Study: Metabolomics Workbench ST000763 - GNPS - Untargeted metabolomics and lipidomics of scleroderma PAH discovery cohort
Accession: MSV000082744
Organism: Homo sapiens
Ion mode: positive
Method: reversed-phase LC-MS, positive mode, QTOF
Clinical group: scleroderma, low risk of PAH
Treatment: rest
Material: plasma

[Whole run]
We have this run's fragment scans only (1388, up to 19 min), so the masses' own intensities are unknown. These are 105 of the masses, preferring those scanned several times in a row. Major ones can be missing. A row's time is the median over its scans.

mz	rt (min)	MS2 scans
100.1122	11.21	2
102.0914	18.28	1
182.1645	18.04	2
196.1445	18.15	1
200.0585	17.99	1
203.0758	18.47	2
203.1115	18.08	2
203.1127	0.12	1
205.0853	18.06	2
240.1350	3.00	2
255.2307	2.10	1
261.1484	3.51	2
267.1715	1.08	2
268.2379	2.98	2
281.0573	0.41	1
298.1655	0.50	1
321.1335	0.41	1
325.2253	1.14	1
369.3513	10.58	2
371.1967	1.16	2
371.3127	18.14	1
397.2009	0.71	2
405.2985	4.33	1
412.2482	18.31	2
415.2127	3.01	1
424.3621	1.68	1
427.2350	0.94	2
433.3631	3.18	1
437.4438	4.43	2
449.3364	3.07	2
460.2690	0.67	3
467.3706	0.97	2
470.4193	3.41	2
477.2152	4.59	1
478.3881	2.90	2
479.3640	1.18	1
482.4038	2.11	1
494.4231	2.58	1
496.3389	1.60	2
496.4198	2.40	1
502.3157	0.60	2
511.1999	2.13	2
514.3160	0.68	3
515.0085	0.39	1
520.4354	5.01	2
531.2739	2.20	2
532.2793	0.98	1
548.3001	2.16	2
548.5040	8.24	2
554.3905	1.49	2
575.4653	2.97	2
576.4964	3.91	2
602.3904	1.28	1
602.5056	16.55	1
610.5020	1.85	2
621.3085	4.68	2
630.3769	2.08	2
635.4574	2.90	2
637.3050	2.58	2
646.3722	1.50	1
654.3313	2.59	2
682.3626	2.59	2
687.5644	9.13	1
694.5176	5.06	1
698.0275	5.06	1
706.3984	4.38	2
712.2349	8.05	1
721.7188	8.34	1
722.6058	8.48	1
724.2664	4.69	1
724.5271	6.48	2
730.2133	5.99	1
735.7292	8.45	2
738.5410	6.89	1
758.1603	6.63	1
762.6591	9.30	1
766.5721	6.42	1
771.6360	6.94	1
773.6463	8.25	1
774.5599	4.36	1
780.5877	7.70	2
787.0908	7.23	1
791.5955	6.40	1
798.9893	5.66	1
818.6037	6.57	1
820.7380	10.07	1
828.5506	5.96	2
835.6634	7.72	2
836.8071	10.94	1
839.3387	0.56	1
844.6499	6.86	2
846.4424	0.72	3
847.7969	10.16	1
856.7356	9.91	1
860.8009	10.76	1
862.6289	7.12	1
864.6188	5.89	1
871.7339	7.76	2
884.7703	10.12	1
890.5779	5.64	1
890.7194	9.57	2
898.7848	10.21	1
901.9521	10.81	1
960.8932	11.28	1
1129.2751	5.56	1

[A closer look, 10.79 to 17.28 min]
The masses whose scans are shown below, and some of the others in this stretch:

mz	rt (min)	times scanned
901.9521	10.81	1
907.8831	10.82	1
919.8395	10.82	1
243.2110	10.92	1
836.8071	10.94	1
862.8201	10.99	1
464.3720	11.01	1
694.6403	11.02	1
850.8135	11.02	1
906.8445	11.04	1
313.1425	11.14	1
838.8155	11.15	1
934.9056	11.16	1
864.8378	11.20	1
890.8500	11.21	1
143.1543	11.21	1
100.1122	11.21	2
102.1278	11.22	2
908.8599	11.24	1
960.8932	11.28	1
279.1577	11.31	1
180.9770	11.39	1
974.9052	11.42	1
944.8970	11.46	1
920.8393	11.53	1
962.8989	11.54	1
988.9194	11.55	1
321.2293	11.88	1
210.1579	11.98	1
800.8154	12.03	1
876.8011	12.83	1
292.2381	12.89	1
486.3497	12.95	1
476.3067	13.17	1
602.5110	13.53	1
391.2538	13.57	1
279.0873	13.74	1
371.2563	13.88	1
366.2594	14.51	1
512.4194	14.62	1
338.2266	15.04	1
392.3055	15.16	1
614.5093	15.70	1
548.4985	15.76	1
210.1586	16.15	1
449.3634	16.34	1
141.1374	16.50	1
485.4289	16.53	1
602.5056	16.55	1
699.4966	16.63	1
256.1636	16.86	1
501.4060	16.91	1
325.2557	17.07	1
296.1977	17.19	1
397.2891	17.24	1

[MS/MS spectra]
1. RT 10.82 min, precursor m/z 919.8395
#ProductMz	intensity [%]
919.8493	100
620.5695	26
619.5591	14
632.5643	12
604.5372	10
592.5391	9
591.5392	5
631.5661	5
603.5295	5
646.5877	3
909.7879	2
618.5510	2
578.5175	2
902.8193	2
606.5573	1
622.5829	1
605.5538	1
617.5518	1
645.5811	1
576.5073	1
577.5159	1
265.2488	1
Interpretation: Ion formula probably C57H111N2O6+. This ion alone may not settle the call. Confidence 0.74.
Fragment ions: 919.8493 precursor | 902.8193 C57H108NO6+ (loss of NH3) | 632.5643 C40H74NO4+ | 619.5591 C35H75N2O6+ | 617.5518 C40H73O4+ | 605.5538 C39H73O4+ | 603.5295 C34H71N2O6+ | 591.5392 C38H71O4+ | 578.5175 C36H68NO4+

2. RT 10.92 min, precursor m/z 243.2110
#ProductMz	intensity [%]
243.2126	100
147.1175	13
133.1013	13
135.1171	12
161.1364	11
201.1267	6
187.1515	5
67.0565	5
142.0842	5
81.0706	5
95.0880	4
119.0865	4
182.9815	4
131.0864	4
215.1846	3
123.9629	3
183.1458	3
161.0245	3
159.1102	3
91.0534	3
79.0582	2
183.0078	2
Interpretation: Ion formula probably C18H27+.

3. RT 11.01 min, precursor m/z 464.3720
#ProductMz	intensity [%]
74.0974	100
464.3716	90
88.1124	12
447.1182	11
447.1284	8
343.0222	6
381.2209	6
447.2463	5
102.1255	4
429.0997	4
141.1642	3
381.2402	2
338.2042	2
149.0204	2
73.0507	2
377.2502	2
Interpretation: Ion formula probably C28H50NO4+. Confidence 0.76. Class: Steroids and steroid derivatives.
Fragment ions: 464.3716 precursor | 88.1124 C5H14N+ | 74.0974 C4H12N+

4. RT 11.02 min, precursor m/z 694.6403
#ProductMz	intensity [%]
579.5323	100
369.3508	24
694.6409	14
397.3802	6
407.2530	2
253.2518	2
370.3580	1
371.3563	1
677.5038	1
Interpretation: Ion formula probably C47H82NO2+. The selected precursor is its M+2 isotope peak.

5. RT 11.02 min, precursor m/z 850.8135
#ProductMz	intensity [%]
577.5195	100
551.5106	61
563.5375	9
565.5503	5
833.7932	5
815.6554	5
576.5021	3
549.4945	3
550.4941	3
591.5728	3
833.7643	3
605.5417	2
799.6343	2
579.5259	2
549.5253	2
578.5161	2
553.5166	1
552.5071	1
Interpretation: Ion formula probably C54H108NO5+. Much of the strong signal is not assigned to this ion.

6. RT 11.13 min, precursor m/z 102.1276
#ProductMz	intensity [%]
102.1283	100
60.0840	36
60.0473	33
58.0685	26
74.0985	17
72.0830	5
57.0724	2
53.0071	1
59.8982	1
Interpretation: Ion formula probably C6H16N+. Much of the strong signal is not assigned to this ion.

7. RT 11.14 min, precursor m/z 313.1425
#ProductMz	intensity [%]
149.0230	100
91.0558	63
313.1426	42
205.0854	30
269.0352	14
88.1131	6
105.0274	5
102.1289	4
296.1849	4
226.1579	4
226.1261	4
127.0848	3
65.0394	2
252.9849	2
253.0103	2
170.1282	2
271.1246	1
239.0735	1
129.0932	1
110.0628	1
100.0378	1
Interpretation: Likely Benzyl butyl phthalate, CCCCOC(=O)c1ccccc1C(=O)OCc1ccccc1 or a close isomer (C19H20O4, [M+H]+). Confidence 0.79. Class: Benzene and substituted derivatives. A better scan would help confirm this.
Fragment ions: 313.1426 precursor | 205.0854 C12H13O3+ (loss of C7H8O) | 149.0230 C8H5O3+ (loss of C11H16O)

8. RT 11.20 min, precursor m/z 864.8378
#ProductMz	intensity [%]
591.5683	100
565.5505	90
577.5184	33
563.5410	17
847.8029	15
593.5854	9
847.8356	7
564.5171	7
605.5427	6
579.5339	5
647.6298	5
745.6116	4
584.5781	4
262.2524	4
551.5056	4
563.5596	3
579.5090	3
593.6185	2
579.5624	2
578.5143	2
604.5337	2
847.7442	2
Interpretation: Ion formula probably C55H110NO5+.

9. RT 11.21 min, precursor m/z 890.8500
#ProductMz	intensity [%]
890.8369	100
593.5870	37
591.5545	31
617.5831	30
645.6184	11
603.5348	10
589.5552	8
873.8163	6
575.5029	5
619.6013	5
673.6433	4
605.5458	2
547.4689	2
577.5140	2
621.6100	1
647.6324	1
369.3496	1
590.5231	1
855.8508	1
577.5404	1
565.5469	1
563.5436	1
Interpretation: Ion formula probably C57H112NO5+.
Fragment ions: 645.6184 C43H81O3+ | 619.6013 C41H79O3+ | 617.5831 C41H77O3+ | 593.5870 C39H77O3+ | 589.5552 C39H73O3+

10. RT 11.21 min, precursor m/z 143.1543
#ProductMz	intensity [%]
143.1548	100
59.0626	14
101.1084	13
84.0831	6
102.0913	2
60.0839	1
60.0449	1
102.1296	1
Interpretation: Likely formula C8H18N2 ([M+H]+, ion C8H19N2+).

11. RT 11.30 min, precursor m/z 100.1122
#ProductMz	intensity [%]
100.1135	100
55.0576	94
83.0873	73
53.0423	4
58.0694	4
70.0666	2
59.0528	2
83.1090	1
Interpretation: The ion is C6H14N+. May be an in-source fragment.

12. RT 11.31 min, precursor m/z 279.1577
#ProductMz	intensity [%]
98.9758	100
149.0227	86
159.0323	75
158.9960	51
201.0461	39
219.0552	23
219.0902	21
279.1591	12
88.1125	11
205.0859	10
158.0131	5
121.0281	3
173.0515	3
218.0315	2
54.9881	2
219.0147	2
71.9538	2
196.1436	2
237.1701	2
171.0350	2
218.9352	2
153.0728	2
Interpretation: Probably not a sample metabolite as such: calcium adduct ion, CaC10H27N2O4+. Confidence 0.73.

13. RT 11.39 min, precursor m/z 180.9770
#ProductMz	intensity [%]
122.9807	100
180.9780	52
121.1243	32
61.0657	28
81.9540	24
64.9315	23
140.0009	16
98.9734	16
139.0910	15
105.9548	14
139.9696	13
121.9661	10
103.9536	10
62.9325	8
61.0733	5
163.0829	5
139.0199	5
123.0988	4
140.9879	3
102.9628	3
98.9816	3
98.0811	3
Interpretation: Likely inorganic or metal-containing ion. Confidence 0.80.

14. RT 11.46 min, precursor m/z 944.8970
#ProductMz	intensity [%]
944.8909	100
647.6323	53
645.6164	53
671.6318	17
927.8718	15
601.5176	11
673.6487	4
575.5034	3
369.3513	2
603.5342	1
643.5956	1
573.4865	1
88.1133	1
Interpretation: Precursor loses NH3 to 927.8718. No formula scored well. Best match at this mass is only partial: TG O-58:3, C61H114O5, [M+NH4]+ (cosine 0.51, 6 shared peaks). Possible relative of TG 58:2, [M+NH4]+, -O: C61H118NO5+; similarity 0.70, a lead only.

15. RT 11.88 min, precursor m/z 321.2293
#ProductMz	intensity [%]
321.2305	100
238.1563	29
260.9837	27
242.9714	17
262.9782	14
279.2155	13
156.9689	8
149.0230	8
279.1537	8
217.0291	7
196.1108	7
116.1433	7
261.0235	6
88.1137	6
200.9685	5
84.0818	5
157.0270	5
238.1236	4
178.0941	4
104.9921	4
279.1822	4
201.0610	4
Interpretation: Precursor loses C3H6 to 279.1822. Low-mass fragments fit 116.1433 C7H18N+, 84.0818 C5H10N+. Possible markers: 84.0818 (lysine or pipecolate immonium). No formula scored well. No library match.

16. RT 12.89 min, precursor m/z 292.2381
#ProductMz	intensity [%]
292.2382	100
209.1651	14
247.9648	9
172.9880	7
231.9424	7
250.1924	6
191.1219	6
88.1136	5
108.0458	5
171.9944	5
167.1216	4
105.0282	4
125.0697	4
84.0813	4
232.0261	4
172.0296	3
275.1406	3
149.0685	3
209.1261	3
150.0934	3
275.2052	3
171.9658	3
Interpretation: Precursor loses C3H6 to 250.1924. Low-mass fragments fit 84.0813 C5H10N+. Possible markers: 84.0813 (lysine or pipecolate immonium). No formula scored well. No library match.

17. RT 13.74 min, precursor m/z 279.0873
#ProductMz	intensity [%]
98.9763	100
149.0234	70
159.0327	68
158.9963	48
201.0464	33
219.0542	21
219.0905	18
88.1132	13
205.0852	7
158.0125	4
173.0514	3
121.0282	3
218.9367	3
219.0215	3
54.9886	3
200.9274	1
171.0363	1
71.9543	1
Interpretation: Likely metal adduct ion. Confidence 0.56.

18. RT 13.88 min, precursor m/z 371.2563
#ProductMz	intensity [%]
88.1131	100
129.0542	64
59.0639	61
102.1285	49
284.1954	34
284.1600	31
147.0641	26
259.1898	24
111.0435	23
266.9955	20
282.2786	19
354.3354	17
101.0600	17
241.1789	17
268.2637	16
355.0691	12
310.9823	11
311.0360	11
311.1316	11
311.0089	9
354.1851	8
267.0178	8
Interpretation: Low-mass fragments fit 102.1285 C6H16N+, 88.1131 C5H14N+. No formula scored well. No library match.

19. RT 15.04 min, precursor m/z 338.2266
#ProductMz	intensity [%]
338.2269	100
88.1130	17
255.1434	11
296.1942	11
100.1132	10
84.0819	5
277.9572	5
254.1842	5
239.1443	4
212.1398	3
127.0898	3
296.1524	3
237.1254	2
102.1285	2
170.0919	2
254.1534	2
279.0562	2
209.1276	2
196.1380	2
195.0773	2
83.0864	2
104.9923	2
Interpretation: Low-mass fragments fit 102.1285 C6H16N+, 100.1132 C6H14N+, 88.1130 C5H14N+, 84.0819 C5H10N+, 83.0864 C6H11+. Possible markers: 84.0819 (lysine or pipecolate immonium). No formula scored well. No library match.

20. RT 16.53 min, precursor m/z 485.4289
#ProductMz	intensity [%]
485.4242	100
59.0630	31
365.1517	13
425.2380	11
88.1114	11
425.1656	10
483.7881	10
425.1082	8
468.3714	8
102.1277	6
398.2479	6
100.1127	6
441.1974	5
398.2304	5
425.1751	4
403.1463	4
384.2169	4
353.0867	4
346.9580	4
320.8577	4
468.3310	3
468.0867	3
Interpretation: Low-mass fragments fit 102.1277 C6H16N+, 100.1127 C6H14N+, 88.1114 C5H14N+. No formula scored well. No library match.

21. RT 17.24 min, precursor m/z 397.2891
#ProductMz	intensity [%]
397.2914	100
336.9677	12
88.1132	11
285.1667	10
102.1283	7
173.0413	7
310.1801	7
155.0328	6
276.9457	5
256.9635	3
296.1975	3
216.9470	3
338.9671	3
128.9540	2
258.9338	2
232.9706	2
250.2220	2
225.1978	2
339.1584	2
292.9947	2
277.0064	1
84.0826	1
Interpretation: Low-mass fragments fit 102.1283 C6H16N+, 88.1132 C5H14N+. No formula scored well. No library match.

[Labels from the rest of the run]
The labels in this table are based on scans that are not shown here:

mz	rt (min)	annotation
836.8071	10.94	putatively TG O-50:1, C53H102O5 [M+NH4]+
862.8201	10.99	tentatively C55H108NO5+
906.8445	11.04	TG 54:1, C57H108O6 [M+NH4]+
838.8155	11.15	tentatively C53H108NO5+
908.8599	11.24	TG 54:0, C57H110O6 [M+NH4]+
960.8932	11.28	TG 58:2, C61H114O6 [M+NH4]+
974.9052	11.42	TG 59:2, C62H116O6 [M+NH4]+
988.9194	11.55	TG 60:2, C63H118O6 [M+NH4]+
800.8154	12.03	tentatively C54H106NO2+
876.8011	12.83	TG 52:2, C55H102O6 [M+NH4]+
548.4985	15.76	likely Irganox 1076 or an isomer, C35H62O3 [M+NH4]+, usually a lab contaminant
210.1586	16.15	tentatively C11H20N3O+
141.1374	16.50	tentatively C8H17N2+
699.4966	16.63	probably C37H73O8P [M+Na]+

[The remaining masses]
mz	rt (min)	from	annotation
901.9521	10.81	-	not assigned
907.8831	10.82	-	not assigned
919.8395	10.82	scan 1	tentatively C57H111N2O6+
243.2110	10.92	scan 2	tentatively C18H27+
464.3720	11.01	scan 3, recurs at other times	tentatively C28H50NO4+ (perhaps background, or a peak's tail)
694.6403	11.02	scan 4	perhaps an isotope peak of C47H82NO2+
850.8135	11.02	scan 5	tentatively C54H108NO5+ (the spectrum may be mixed)
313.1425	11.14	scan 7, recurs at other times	likely Benzyl butyl phthalate or an isomer, C19H20O4 [M+H]+, usually a lab contaminant (perhaps background, or a peak's tail)
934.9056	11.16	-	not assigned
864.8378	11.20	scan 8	tentatively C55H110NO5+
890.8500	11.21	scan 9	tentatively C57H112NO5+
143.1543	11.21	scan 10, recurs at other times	probably C8H18N2 [M+H]+ (perhaps background, or a peak's tail)
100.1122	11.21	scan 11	probably C6H14N+
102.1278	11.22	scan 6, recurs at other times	tentatively C6H16N+ (the spectrum may be mixed) (perhaps background, or a peak's tail)
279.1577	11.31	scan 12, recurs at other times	probably a calcium adduct ion (perhaps background, or a peak's tail)
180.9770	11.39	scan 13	probably an inorganic or metal-containing ion
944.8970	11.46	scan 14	not assigned
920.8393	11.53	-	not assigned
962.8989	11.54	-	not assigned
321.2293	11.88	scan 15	not assigned
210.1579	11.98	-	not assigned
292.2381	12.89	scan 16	not assigned
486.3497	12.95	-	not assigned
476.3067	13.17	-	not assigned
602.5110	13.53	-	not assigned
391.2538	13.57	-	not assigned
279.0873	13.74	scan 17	probably a metal adduct ion
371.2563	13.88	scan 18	not assigned
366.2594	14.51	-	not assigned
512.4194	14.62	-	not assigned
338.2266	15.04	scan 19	not assigned
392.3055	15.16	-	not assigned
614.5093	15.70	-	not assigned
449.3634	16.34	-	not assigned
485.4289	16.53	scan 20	not assigned
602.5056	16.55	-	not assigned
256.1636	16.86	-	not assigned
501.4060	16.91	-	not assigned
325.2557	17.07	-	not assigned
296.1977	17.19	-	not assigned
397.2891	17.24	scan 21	not assigned